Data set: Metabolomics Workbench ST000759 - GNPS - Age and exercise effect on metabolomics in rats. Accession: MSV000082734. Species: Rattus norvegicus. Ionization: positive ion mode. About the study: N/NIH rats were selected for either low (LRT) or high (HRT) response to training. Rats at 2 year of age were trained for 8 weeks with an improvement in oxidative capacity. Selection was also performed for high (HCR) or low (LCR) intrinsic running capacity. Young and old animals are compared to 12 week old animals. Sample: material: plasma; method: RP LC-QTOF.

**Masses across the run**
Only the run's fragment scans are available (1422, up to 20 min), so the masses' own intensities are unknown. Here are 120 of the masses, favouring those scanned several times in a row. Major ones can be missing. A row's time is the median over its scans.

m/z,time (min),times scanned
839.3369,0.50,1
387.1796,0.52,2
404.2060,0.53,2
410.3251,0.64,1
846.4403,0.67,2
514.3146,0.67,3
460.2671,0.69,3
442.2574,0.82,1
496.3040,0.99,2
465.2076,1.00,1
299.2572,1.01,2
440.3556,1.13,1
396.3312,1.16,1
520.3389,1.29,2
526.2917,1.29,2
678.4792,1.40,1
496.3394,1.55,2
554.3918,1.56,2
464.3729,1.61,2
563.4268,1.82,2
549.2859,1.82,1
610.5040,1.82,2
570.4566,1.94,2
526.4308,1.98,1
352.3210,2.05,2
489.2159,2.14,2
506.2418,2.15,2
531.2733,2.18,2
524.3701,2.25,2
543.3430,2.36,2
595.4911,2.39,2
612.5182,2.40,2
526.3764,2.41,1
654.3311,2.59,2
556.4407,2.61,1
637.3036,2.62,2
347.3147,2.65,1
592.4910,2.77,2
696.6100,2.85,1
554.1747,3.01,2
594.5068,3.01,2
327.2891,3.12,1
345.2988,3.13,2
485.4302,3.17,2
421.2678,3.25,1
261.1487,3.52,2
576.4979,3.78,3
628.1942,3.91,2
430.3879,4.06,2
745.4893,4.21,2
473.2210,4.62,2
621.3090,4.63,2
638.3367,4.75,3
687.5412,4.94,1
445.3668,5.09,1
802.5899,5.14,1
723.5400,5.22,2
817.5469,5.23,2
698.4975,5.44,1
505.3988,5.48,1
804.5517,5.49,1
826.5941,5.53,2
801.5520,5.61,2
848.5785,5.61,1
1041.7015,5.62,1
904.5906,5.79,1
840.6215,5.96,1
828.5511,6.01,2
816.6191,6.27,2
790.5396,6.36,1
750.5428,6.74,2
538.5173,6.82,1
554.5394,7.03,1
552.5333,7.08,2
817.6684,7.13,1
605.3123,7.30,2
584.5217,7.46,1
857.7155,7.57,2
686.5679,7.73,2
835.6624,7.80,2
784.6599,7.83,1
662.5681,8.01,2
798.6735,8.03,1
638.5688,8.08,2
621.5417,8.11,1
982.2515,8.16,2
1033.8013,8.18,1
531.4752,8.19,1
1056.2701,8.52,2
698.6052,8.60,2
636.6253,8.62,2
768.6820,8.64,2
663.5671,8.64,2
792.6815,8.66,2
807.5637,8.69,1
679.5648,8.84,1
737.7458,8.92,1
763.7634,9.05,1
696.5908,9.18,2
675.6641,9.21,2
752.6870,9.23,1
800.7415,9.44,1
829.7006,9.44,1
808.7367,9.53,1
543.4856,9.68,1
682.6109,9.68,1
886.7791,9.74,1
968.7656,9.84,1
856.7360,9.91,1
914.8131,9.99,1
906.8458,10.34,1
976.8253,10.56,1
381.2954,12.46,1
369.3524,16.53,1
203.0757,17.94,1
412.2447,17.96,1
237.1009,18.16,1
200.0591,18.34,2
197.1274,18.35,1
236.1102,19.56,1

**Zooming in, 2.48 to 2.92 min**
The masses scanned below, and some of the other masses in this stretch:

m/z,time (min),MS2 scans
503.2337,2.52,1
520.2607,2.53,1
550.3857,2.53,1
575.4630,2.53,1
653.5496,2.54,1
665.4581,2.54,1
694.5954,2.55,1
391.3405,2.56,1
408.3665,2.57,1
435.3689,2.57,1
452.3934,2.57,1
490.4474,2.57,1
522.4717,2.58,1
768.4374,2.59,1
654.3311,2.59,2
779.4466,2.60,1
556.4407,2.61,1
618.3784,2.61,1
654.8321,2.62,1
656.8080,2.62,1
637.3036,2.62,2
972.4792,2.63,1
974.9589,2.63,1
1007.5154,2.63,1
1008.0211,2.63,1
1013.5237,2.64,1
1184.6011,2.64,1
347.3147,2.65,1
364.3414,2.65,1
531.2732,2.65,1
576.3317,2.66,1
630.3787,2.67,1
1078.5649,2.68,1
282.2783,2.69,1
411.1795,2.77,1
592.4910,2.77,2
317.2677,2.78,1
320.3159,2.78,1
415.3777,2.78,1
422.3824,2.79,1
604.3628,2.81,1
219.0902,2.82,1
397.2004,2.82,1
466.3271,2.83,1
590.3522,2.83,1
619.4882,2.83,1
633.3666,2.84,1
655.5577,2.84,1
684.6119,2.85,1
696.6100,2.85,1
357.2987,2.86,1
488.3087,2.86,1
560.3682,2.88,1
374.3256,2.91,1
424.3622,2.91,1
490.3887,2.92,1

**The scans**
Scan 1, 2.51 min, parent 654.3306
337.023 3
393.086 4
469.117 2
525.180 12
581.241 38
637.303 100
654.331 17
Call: [M+NH4]+ of C33H50O8P2; best candidate, uncertain: CC(C)(C)c1ccc(OP2(=O)OCC3(CO2)COP(=O)(Oc2ccc(C(C)(C)C)cc2C(C)(C)C)OC3)c(C(C)(C)C)c1.
Peak assignments: 525.180 C25H35O8P2+; 581.241 C29H43O8P2+ loss of C4H11N; 637.303 C33H51O8P2+ loss of NH3; 654.331 C33H54NO8P2+ (precursor)
Candidates for C33H50O8P2 [M+NH4]+, with the chance of each: CC(C)(C)c1ccc(OP2(=O)OCC3(CO2)COP(=O)(Oc2ccc(C(C)(C)C)cc2C(C)(C)C)OC3)c(C(C)(C)C)c1 0.63; not listed 0.37

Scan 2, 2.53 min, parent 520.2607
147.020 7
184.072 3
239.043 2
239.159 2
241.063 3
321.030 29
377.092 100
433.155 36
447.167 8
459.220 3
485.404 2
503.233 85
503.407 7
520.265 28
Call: Formula candidates: C33H34N3O3+, score 0.14; C28H37F3N3OS+, score 0.14.

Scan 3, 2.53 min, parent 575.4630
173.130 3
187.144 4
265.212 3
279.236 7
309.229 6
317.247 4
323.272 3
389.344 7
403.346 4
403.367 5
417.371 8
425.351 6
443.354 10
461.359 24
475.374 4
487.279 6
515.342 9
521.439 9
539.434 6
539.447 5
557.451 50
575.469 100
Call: Best ion formula, uncertain: C36H63O5+. A better scan would help confirm this.

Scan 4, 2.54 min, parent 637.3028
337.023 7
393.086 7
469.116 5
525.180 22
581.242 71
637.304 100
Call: Appears at about the same time as scan 1, and the two masses fit one molecule, C33H50O8P2, as [M+NH4]+ there and [M+H]+ here. The ion is then C33H51O8P2+.
Peak assignments: 337.023 C11H15O8P2+; 393.086 C15H23O8P2+; 469.116 C21H27O8P2+; 525.180 C25H35O8P2+; 581.242 C29H43O8P2+ loss of C4H8; 637.304 C33H51O8P2+ (precursor)

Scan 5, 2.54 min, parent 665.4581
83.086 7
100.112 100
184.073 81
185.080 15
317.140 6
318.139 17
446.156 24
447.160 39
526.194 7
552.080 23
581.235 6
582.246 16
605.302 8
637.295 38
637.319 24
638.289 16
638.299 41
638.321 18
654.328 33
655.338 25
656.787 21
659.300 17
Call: Fragments with one fitting formula: 100.112 C6H14N+, 83.086 C6H11+.

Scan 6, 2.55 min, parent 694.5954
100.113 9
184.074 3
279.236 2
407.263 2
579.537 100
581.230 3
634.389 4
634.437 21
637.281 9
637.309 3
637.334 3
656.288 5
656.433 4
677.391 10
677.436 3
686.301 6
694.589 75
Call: Fragments with one fitting formula: 100.113 C6H14N+. Formula candidates: C42H80NO6+, score 0.09.

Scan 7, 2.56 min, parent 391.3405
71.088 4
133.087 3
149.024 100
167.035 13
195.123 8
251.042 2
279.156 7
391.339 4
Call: Composition C22H47O5+; not identified further. Another ion of the same compound would help confirm this.

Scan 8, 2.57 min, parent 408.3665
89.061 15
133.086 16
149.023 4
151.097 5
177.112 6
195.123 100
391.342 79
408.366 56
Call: [M+NH4]+ of C22H46O5; a weak lead is 2-[2-[2-(2-tetradecoxyethoxy)ethoxy]ethoxy]ethanol, CCCCCCCCCCCCCCOCCOCCOCCOCCO or something close to it. Likely class: Organooxygen compounds.
Peak assignments: 151.097 C6H15O4+; 195.123 C8H19O5+; 391.342 C22H47O5+ loss of NH3; 408.366 C22H50NO5+ (precursor)

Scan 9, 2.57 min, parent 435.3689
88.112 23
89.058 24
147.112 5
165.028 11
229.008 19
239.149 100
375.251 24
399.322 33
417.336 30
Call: Best ion formula, uncertain: C24H51O6+. A better scan would help confirm this.

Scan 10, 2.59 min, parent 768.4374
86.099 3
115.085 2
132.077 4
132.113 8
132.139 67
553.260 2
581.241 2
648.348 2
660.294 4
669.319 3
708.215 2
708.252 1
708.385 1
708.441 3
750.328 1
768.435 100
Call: Fragments with one fitting formula: 132.139 C7H18NO+, 132.113 C5H14N3O+.

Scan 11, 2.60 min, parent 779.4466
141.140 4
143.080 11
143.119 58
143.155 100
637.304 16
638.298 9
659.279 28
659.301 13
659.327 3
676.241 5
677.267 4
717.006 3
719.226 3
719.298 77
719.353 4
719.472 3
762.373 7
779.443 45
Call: Fragments with one fitting formula: 143.155 C8H19N2+, 143.119 C7H15N2O+.

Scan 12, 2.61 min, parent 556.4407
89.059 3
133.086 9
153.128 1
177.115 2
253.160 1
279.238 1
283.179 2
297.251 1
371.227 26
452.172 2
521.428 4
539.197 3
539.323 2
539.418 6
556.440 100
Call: [M+NH4]+ of C28H58O9; a weak lead is Octaethylene glycol monododecyl ether, CCCCCCCCCCCCOCCOCCOCCOCCOCCOCCOCCOCCO or something close to it. Likely class: Organooxygen compounds.
Peak assignments: 89.059 C4H9O2+; 133.086 C6H13O3+; 153.128 C10H17O+; 371.227 C16H35O9+; 539.418 C28H59O9+ loss of NH3; 556.440 C28H62NO9+ (precursor)

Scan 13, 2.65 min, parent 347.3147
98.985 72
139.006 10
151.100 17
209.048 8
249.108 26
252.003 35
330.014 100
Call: Composition C20H43O4+; not identified further. A better scan would help confirm this.

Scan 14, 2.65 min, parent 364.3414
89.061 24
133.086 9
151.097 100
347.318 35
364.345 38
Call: [M+NH4]+ of C20H42O4; a weak lead is 2-[2-(2-tetradecoxyethoxy)ethoxy]ethanol, CCCCCCCCCCCCCCOCCOCCOCCO or something close to it. Likely class: Organooxygen compounds.
Peak assignments: 151.097 C6H15O4+; 347.318 C20H43O4+ loss of NH3; 364.345 C20H46NO4+ (precursor)

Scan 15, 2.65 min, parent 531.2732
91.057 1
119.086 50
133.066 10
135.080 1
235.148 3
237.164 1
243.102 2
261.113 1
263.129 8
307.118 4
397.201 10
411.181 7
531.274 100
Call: Formula candidates: C33H39O6+, score 0.56. If C33H39O6+: fragments: 411.181 C24H27O6+, 397.201 C24H29O5+, 307.118 C16H19O6+, 263.129 C15H19O4+, 235.148 C18H19+, 133.066 C9H9O+, 119.086 C9H11+.

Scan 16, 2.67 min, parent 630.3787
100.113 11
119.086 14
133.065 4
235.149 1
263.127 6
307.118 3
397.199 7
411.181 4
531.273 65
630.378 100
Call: Fragments with one fitting formula: 119.086 C9H11+, 100.113 C6H14N+. Formula candidates: C39H52NO6+, score 0.12.

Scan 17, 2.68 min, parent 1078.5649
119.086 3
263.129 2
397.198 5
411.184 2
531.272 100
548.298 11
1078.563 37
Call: Best ion formula, uncertain: C66H80NO12+. Another ion of the same compound would help confirm this. Some main peaks are unassigned, so the spectrum may be mixed.

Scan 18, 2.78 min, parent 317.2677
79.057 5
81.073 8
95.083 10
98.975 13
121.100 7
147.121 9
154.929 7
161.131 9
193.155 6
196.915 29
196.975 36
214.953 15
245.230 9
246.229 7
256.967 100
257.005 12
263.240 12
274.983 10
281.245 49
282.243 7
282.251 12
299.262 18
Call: Best ion formula, uncertain: C18H37O4+. Some main peaks are unassigned, so the spectrum may be mixed.

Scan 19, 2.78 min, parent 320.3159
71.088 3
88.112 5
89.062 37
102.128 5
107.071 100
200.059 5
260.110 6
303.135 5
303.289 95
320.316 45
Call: [M+NH4]+ of C18H38O3; a weak lead is 2-(2-tetradecoxyethoxy)ethanol, CCCCCCCCCCCCCCOCCOCCO or something close to it.
Peak assignments: 107.071 C4H11O3+; 303.289 C18H39O3+ loss of NH3; 320.316 C18H42NO3+ (precursor)

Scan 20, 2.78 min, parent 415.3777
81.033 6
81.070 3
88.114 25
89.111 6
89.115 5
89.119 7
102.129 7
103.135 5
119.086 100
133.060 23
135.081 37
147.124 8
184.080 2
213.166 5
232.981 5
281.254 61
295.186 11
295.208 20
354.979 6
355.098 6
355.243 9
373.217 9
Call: Fragments with one fitting formula: 147.124 C5H15N4O+, 135.081 C9H11O+, 119.086 C9H11+.

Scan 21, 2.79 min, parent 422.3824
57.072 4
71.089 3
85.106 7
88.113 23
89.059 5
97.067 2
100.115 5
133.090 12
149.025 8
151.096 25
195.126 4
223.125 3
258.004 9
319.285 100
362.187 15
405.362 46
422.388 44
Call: Best ion formula, uncertain: C23H52NO5+. This spectrum alone may not be enough to confirm it.
Peak assignments: 151.096 C6H15O4+; 319.285 C18H39O4+; 422.388 C23H52NO5+ (precursor)

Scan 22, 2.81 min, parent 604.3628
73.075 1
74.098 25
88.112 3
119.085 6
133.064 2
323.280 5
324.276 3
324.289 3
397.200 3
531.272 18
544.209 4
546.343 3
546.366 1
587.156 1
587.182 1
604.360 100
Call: Fragments with one fitting formula: 119.085 C9H11+, 88.112 C5H14N+.

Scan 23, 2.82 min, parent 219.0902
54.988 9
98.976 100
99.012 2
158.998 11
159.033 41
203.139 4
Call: Reads as metal adduct ion.

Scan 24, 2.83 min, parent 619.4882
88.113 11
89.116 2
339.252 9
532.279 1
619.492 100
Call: Composition C36H68NaO6+; not identified further. Another ion of the same compound would help confirm this.

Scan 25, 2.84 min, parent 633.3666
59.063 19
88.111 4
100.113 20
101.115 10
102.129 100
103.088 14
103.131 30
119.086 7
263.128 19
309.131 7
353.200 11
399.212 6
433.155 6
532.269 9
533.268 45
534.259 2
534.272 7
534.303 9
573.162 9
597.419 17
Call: Fragments with one fitting formula: 119.086 C9H11+, 102.129 C6H16N+, 100.113 C6H14N+.

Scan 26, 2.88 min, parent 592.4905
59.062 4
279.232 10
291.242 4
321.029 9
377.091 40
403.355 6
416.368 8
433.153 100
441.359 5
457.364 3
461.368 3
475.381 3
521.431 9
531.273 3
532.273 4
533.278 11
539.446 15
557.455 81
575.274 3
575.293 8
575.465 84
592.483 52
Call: Mass differences fit NH3 to 575.465, H2O + NH3 to 557.455.

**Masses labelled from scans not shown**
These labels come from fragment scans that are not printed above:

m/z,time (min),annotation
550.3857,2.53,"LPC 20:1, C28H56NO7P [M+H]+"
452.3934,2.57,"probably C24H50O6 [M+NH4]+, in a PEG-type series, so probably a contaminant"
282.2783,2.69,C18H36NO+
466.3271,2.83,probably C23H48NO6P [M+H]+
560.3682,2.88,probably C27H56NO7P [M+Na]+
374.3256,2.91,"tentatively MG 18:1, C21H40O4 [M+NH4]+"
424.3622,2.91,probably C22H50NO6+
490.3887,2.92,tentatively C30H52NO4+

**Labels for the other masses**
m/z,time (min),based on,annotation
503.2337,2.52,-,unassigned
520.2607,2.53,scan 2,unassigned
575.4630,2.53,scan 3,tentatively C36H63O5+
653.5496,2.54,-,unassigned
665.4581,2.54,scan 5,unassigned
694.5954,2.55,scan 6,unassigned
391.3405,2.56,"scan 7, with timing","probably [M+H]+ of the molecule that gives 408.3665 (C22H46O5), usually a lab contaminant"
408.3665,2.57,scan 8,"tentatively 2-[2-[2-(2-tetradecoxyethoxy)ethoxy]ethoxy]ethanol or an isomer, C22H46O5 [M+NH4]+, usually a lab contaminant"
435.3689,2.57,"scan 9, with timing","probably [M+H]+ of the molecule that gives 452.3934 (C24H50O6), in a PEG-type series, so probably a contaminant"
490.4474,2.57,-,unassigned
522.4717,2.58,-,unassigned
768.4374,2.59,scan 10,unassigned
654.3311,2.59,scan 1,"tentatively CC(C)(C)c1ccc(OP2(=O)OCC3(CO2)COP(=O)(Oc2ccc(C(C)(C)C)cc2C(C)(C)C)OC3)c(C(C)(C)C)c1, C33H50O8P2 [M+NH4]+, usually a lab contaminant"
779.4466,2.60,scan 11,unassigned
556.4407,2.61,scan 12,"tentatively Octaethylene glycol monododecyl ether or an isomer, C28H58O9 [M+NH4]+, usually a lab contaminant"
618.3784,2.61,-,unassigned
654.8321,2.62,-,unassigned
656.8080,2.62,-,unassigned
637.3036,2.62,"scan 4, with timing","probably [M+H]+ of the molecule that gives 654.3311 (C33H50O8P2), usually a lab contaminant"
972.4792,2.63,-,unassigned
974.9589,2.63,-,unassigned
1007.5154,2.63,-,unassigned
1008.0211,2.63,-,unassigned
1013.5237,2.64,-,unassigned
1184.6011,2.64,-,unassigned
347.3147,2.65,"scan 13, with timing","probably [M+H]+ of the molecule that gives 364.3414 (tentatively 2-[2-(2-tetradecoxyethoxy)ethoxy]ethanol or an isomer), usually a lab contaminant"
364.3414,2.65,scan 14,"tentatively 2-[2-(2-tetradecoxyethoxy)ethoxy]ethanol or an isomer, C20H42O4 [M+NH4]+, usually a lab contaminant"
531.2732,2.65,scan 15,unassigned
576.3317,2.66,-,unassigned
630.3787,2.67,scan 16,unassigned
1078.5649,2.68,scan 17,tentatively C66H80NO12+ (the spectrum may be mixed)
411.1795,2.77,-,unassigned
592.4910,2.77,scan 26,unassigned
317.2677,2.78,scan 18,tentatively C18H37O4+ (the spectrum may be mixed)
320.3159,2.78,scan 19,"tentatively 2-(2-tetradecoxyethoxy)ethanol or an isomer, C18H38O3 [M+NH4]+, usually a lab contaminant"
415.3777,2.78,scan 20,unassigned
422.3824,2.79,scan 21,tentatively C23H52NO5+
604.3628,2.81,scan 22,unassigned
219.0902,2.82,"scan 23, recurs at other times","probably a metal adduct ion (perhaps background, or a peak's tail)"
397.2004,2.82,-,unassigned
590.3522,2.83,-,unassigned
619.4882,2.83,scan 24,probably C36H68NaO6+
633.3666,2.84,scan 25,unassigned
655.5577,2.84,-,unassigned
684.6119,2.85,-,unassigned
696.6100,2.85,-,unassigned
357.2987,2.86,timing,probably [M+H]+ of the molecule that gives 374.3256 (tentatively MG 18:1)
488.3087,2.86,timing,probably [M+Na]+ of the molecule that gives 466.3271 (C23H48NO6P)

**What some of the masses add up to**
- At 2.57 min, 2 masses probably come from one molecule, tentatively 2-[2-[2-(2-tetradecoxyethoxy)ethoxy]ethoxy]ethanol or an isomer (C22H46O5), usually a lab contaminant: 408.3665 [M+NH4]+ and 391.3405 [M+H]+.
- At 2.57 min, 2 masses probably come from one molecule, C24H50O6, in a PEG-type series, so probably a contaminant: 452.3934 [M+NH4]+ and 435.3689 [M+H]+.
- At 2.59 min, 2 masses probably come from one molecule, tentatively CC(C)(C)c1ccc(OP2(=O)OCC3(CO2)COP(=O)(Oc2ccc(C(C)(C)C)cc2C(C)(C)C)OC3)c(C(C)(C)C)c1 (C33H50O8P2), usually a lab contaminant: 654.3311 [M+NH4]+ and 637.3036 [M+H]+.
- At 2.65 min, 2 masses probably come from one molecule, tentatively 2-[2-(2-tetradecoxyethoxy)ethoxy]ethanol or an isomer (C20H42O4), usually a lab contaminant: 364.3414 [M+NH4]+ and 347.3147 [M+H]+.
- At 2.83 min, 2 masses probably come from one molecule, C23H48NO6P: 466.3271 [M+H]+ and 488.3087 [M+Na]+.
- At 2.91 min, 2 masses probably come from one molecule, tentatively MG 18:1 (C21H40O4): 374.3256 [M+NH4]+ and 357.2987 [M+H]+.